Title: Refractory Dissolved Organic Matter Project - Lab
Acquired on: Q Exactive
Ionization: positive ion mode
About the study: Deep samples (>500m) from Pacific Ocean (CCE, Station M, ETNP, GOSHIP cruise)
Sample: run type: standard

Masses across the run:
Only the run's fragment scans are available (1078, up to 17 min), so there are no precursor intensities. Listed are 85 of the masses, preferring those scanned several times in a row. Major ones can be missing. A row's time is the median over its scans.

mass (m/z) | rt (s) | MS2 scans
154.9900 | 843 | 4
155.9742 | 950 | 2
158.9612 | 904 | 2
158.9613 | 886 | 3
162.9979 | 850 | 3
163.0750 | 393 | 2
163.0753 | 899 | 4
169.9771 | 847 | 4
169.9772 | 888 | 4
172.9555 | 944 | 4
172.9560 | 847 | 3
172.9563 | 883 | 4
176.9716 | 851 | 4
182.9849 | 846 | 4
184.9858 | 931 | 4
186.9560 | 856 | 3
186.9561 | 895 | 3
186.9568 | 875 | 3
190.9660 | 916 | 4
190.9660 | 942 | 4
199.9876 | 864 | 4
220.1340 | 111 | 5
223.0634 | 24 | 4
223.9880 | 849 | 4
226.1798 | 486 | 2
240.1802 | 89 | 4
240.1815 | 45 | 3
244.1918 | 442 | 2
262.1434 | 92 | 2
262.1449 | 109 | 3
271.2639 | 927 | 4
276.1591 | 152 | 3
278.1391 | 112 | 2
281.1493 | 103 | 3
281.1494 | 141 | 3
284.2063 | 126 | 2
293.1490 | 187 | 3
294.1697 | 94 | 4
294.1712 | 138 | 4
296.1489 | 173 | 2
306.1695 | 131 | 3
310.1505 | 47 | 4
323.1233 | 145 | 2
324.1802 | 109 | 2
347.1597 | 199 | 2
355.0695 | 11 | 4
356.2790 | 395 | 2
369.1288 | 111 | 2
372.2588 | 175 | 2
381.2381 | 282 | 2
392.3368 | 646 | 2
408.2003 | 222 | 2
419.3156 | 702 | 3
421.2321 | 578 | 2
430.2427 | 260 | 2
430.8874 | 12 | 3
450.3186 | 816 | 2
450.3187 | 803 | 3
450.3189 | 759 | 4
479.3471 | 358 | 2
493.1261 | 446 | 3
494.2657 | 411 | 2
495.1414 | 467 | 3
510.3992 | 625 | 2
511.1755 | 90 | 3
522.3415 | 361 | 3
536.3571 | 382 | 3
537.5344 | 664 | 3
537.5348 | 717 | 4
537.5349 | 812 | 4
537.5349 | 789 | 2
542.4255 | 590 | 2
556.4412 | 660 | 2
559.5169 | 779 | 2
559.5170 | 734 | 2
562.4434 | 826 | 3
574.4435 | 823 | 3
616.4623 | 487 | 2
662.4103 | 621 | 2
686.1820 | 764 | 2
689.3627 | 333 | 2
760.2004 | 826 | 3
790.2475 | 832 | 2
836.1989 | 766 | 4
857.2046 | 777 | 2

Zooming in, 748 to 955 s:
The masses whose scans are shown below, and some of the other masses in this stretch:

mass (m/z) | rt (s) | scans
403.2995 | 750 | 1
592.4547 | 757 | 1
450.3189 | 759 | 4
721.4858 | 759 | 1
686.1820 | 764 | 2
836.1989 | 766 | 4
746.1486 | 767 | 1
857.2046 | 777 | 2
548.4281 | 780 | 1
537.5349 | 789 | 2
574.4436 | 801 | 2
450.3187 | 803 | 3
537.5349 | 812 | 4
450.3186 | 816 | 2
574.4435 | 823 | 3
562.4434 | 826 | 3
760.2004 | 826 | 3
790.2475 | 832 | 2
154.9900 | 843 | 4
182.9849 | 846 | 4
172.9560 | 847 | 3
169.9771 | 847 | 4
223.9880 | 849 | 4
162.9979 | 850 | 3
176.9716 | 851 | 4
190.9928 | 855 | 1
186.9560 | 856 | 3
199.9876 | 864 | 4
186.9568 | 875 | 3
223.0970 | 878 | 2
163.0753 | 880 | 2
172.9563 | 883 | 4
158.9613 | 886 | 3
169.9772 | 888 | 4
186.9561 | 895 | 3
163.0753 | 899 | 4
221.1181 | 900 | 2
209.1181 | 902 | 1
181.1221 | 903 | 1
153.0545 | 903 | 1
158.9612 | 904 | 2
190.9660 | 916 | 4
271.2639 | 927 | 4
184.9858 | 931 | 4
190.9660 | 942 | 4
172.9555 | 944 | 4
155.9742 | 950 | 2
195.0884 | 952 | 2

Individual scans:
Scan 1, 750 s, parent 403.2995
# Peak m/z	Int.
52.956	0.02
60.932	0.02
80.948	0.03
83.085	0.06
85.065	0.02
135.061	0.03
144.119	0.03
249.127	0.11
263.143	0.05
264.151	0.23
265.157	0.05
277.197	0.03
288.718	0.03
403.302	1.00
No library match. Candidate ion formulas, none certain: C29H39O+, score 0.58. If C29H39O+: assigned product ions: 263.143 C19H19O+, 249.127 C18H17O+, 85.065 C5H9O+, 83.085 C6H11+.

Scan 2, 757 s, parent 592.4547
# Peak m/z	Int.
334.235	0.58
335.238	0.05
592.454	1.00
Ion C33H63NNaO6+, likely [M+Na]+ of C33H63NO6; structure open. Class: Carboxylic acids and derivatives.
Peak formulas, by exact mass: 592.454 precursor | 334.235 C18H33NNaO3+
Structure candidates for C33H63NO6 [M+Na]+, most likely first: 12% CC(C)CCCCCCCCCCC(CC(=O)NCC(=O)O)OC(=O)CC(O)CCCCCCCCCC(C)C (in silico) | 5% COC(=O)CNC(=O)CC(CCCCCCCCCC(C)C)OC(=O)CC(O)CCCCCCCCCC(C)C (in silico) | 83% other

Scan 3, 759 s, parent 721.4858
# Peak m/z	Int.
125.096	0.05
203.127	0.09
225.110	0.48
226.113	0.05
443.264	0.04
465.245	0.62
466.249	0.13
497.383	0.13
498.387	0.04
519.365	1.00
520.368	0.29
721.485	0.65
Ion C39H70NaO10+, likely [M+Na]+ of C39H70O10; structure open. Class: Glycerolipids.
Peak formulas, by exact mass: 721.485 precursor | 497.383 C29H53O6+ | 465.245 C23H38NaO8+ | 443.264 C23H39O8+ | 225.110 C10H18NaO4+ | 203.127 C10H19O4+ | 125.096 C8H13O+
Structure candidates for C39H70O10 [M+Na]+, most likely first: 16% CCCCCCCCCCCCCCCC(=O)OCC(COC(=O)CCCCCCCC(=O)OC)OC(=O)CCCCCCCC(=O)OC (in silico) | 5% CCCCCCCCCCCCCCCC(=O)OC(COC(=O)CCCCCCCC(=O)OC)COC(=O)CCCCCCCC(=O)OC (in silico) | 79% other

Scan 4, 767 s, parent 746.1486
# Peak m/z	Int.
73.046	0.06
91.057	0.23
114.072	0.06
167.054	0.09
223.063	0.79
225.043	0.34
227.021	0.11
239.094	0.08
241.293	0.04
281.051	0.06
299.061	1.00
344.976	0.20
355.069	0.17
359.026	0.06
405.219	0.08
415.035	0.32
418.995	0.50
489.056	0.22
Reads as siloxane background ion.

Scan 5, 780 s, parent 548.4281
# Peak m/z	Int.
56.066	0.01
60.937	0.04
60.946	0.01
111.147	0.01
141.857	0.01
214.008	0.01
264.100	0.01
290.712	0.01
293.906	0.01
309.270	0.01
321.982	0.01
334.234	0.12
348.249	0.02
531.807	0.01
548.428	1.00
Ion C31H59NNaO5+, likely [M+Na]+ of C31H59NO5; structure open. A better scan would help confirm this.
Peak formulas, by exact mass: 548.428 precursor | 348.249 C19H35NNaO3+ | 334.234 C18H33NNaO3+
Structure candidates for C31H59NO5 [M+Na]+, most likely first: 6% 2-(8-tridecanoyloxyhexadecanoylamino)acetic acid, CCCCCCCCCCCCC(=O)OC(CCCCCCCC)CCCCCCC(=O)NCC(=O)O | 3% 2-(8-tetradecanoyloxypentadecanoylamino)acetic acid, CCCCCCCCCCCCCC(=O)OC(CCCCCCC)CCCCCCC(=O)NCC(=O)O | 3% CCCCCCCCCCCCCC(CC(=O)NCC(=O)O)OC(=O)CCCCCCCCCCCC (in silico) | 88% other

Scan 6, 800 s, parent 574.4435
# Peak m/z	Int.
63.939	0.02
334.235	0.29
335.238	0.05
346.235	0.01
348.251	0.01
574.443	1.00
Ion C33H61NNaO5+, likely [M+Na]+ of C33H61NO5; structure open. Class: Carboxylic acids and derivatives.
Peak formulas, by exact mass: 574.443 precursor | 334.235 C18H33NNaO3+
Structure candidates for C33H61NO5 [M+Na]+, most likely first: 24% CC(C)CCCCCCCC=CCCC(=O)OC(CCCCCCCCCCC(C)C)CC(=O)NCC(=O)O | 13% 2-[8-[(Z)-pentadec-9-enoyl]oxyhexadecanoylamino]acetic acid, CCCCCC=CCCCCCCCC(=O)OC(CCCCCCCC)CCCCCCC(=O)NCC(=O)O | 63% other

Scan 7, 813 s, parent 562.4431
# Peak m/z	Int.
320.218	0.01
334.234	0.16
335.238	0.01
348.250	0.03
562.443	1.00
Ion C32H61NNaO5+, likely [M+Na]+ of C32H61NO5; structure open. Class: Carboxylic acids and derivatives.
Peak formulas, by exact mass: 562.443 precursor | 348.250 C19H35NNaO3+ | 334.234 C18H33NNaO3+ | 320.218 C17H31NNaO3+
Structure candidates for C32H61NO5 [M+Na]+, most likely first: 14% 2-(8-tetradecanoyloxyhexadecanoylamino)acetic acid, CCCCCCCCCCCCCC(=O)OC(CCCCCCCC)CCCCCCC(=O)NCC(=O)O | 7% CC(C)CCCCCCCCCCC(=O)OC(CCCCCCCCCCC(C)C)CC(=O)NCC(=O)O | 6% CCCCCCCCCCCCCC(=O)OC(CCCCCCCCCCCCC)CC(=O)NCC(=O)O (in silico) | 73% other

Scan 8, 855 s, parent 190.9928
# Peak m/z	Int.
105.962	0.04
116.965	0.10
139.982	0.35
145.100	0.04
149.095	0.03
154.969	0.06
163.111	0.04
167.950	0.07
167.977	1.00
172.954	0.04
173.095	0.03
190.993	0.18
Reads as inorganic or metal-containing ion.

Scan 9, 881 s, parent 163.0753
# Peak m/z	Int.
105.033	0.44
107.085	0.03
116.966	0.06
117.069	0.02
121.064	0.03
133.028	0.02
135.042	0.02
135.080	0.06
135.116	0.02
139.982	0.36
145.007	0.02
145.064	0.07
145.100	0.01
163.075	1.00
Composition C10H11O2+; not identified further.
Peak formulas, by exact mass: 163.075 precursor | 145.064 C10H9O+ (loss of H2O) | 135.080 C9H11O+ (loss of CO) | 121.064 C8H9O+ (loss of C2H2O) | 117.069 C9H9+ (loss of CH2O2) | 107.085 C8H11+ (loss of C2O2) | 105.033 C7H5O+ (loss of C3H6O)
Structure candidates for C10H10O2 [M+H]+, most likely first: 28% Allyl benzoate, C=CCOC(=O)c1ccccc1 | 17% Benzoylacetone, CC(=O)CC(=O)c1ccccc1 | 55% other

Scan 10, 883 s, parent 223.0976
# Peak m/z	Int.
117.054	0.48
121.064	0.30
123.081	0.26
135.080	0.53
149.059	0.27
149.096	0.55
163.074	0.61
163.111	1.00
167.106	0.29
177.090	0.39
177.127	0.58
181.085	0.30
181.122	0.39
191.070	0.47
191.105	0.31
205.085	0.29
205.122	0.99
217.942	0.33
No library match. No confident formula. Mass differences fit CH4O to 191.070. Low-mass fragments fit 163.111 C11H15O+, 149.096 C10H13O+, 135.080 C9H11O+, 123.081 C8H11O+, 117.054 C5H9O3+.

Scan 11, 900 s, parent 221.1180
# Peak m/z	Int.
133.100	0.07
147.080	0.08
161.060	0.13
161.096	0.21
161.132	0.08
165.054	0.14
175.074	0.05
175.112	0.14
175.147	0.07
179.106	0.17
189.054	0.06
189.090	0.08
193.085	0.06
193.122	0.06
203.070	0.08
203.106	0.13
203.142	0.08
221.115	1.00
Composition C13H17O3+; not identified further.
Peak formulas, by exact mass: 221.115 precursor | 203.106 C13H15O2+ (loss of H2O) | 193.122 C12H17O2+ (loss of CO) | 193.085 C11H13O3+ (loss of C2H4) | 189.090 C12H13O2+ (loss of CH4O) | 179.106 C11H15O2+ (loss of C2H2O) | 175.112 C12H15O+ (loss of CH2O2) | 175.074 C11H11O2+ (loss of C2H6O) | 165.054 C9H9O3+ (loss of C4H8) | 161.096 C11H13O+ (loss of C2H4O2) | 161.060 C10H9O2+ (loss of C3H8O) | 147.080 C10H11O+ (loss of C3H6O2) | 133.100 C10H13+ (loss of C3H4O3)

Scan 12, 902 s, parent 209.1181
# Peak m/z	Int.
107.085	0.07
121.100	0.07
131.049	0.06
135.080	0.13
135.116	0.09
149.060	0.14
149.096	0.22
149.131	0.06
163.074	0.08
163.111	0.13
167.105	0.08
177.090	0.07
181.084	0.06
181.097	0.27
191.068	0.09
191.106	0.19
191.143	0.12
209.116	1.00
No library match. No confident formula. Mass differences fit C2H4O2 to 149.096. Low-mass fragments fit 163.111 C11H15O+, 149.096 C10H13O+, 135.116 C10H15+, 135.080 C9H11O+, 107.085 C8H11+.

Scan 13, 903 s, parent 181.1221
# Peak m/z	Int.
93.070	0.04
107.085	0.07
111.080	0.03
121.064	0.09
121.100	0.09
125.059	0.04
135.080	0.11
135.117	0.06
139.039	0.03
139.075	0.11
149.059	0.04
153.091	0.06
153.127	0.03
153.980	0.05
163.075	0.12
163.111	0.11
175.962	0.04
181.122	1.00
Ion C11H17O2+, likely [M+H]+ of C11H16O2; structure open.
Peak formulas, by exact mass: 181.122 precursor | 163.111 C11H15O+ (loss of H2O) | 153.127 C10H17O+ (loss of CO) | 153.091 C9H13O2+ (loss of C2H4) | 139.075 C8H11O2+ (loss of C3H6) | 135.117 C10H15+ (loss of CH2O2) | 135.080 C9H11O+ (loss of C2H6O) | 125.059 C7H9O2+ (loss of C4H8) | 121.100 C9H13+ (loss of C2H4O2) | 121.064 C8H9O+ (loss of C3H8O) | 111.080 C7H11O+ (loss of C4H6O) | 107.085 C8H11+ (loss of C3H6O2) | 93.070 C7H9+ (loss of C4H8O2)
Structure candidates for C11H16O2 [M+H]+, most likely first: 14% Dihydroactinidiolide, CC1(C)CCCC2(C)OC(=O)C=C12 | 86% other

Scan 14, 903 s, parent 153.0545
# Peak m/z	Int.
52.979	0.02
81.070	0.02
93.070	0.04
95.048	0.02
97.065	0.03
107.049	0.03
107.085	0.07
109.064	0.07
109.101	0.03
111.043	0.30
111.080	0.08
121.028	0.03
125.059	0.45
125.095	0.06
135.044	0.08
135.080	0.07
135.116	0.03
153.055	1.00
Composition C8H9O3+; not identified further.
Peak formulas, by exact mass: 153.055 precursor | 135.044 C8H7O2+ (loss of H2O) | 125.059 C7H9O2+ (loss of CO) | 121.028 C7H5O2+ (loss of CH4O) | 111.043 C6H7O2+ (loss of C2H2O) | 109.064 C7H9O+ (loss of CO2) | 107.049 C7H7O+ (loss of CH2O2) | 97.065 C6H9O+ (loss of C2O2) | 95.048 C6H7O+ (loss of C2H2O2) | 81.070 C6H9+ (loss of C2O3)

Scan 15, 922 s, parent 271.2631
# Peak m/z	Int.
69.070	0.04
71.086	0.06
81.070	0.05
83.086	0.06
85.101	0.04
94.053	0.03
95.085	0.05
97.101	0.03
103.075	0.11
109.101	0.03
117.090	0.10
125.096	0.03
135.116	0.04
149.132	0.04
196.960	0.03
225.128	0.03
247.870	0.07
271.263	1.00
Ion C17H35O2+, likely [M+H]+ of C17H34O2; structure open.
Peak formulas, by exact mass: 271.263 precursor | 149.132 C11H17+ | 135.116 C10H15+ | 125.096 C8H13O+ | 117.090 C6H13O2+ | 109.101 C8H13+ | 103.075 C5H11O2+ | 97.101 C7H13+ | 95.085 C7H11+ | 85.101 C6H13+ | 83.086 C6H11+ | 81.070 C6H9+ | 71.086 C5H11+ | 69.070 C5H9+
Structure candidates for C17H34O2 [M+H]+, most likely first: 26% Methyl hexadecanoate, CCCCCCCCCCCCCCCC(=O)OC | 74% other

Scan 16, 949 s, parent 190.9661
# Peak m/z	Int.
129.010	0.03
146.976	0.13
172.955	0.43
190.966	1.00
Ion C7H5Cl2O2+, likely [M+H]+ of C7H4Cl2O2; structure open. Class: Benzene and substituted derivatives.
Peak formulas, by exact mass: 190.966 precursor | 172.955 C7H3Cl2O+ (loss of H2O) | 146.976 C6H5Cl2+ (loss of CO2)
Structure candidates for C7H4Cl2O2 [M+H]+, most likely first: 21% 2,4-Dichlorobenzoic acid, O=C(O)c1ccc(Cl)cc1Cl | 10% 2,6-dichlorobenzoic acid, O=C(O)c1c(Cl)cccc1Cl | 9% 2,5-dichlorobenzoic acid, O=C(O)c1cc(Cl)ccc1Cl | 5% 3,4-dichlorobenzoic acid, O=C(O)c1ccc(Cl)c(Cl)c1 | 5% 2,3-dichlorobenzoic acid, O=C(O)c1cccc(Cl)c1Cl | 50% other

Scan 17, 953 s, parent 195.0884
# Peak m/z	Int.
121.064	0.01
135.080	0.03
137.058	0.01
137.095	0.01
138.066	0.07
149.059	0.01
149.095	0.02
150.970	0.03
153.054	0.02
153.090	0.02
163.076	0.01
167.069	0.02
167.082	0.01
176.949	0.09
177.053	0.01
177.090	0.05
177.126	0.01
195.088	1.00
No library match. No confident formula. Low-mass fragments fit 138.066 C6H8N3O+, 135.080 C9H11O+, 121.064 C8H9O+.

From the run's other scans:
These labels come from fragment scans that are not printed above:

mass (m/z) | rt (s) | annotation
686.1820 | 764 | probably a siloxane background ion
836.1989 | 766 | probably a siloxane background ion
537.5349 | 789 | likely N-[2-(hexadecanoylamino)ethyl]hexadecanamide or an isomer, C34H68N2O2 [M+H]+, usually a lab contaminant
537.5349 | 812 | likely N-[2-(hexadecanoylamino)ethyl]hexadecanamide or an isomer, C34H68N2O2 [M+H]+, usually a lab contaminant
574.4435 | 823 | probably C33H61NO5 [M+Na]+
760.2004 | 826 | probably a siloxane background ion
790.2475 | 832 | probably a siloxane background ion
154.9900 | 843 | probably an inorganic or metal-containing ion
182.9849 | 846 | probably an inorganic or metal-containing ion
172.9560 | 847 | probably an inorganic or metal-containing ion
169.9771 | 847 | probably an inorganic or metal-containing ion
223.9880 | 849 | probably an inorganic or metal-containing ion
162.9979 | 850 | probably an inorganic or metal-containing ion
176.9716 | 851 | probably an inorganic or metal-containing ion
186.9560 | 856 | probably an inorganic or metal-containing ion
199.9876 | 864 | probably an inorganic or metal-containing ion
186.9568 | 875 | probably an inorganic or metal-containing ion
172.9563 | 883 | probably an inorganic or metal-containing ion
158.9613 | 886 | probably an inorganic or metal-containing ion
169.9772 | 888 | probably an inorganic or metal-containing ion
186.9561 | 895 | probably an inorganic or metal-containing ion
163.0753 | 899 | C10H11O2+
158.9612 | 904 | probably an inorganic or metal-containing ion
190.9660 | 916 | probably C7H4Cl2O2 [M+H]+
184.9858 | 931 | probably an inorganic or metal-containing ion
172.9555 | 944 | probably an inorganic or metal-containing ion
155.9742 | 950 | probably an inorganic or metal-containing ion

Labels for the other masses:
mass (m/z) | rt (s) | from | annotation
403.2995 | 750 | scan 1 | unlabelled
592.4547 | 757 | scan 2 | probably C33H63NO6 [M+Na]+
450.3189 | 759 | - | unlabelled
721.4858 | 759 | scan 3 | probably C39H70O10 [M+Na]+
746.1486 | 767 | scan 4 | probably a siloxane background ion
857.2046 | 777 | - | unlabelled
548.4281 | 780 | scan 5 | probably C31H59NO5 [M+Na]+
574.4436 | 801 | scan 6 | probably C33H61NO5 [M+Na]+
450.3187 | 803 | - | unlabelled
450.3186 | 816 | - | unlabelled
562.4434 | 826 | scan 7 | probably C32H61NO5 [M+Na]+
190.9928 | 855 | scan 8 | probably an inorganic or metal-containing ion
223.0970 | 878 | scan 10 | unlabelled
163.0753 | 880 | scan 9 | C10H11O2+
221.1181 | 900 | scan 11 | C13H17O3+
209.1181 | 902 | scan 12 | unlabelled
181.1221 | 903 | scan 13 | probably C11H16O2 [M+H]+
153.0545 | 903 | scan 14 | C8H9O3+
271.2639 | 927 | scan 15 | probably C17H34O2 [M+H]+
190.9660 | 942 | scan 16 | probably C7H4Cl2O2 [M+H]+
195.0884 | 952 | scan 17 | unlabelled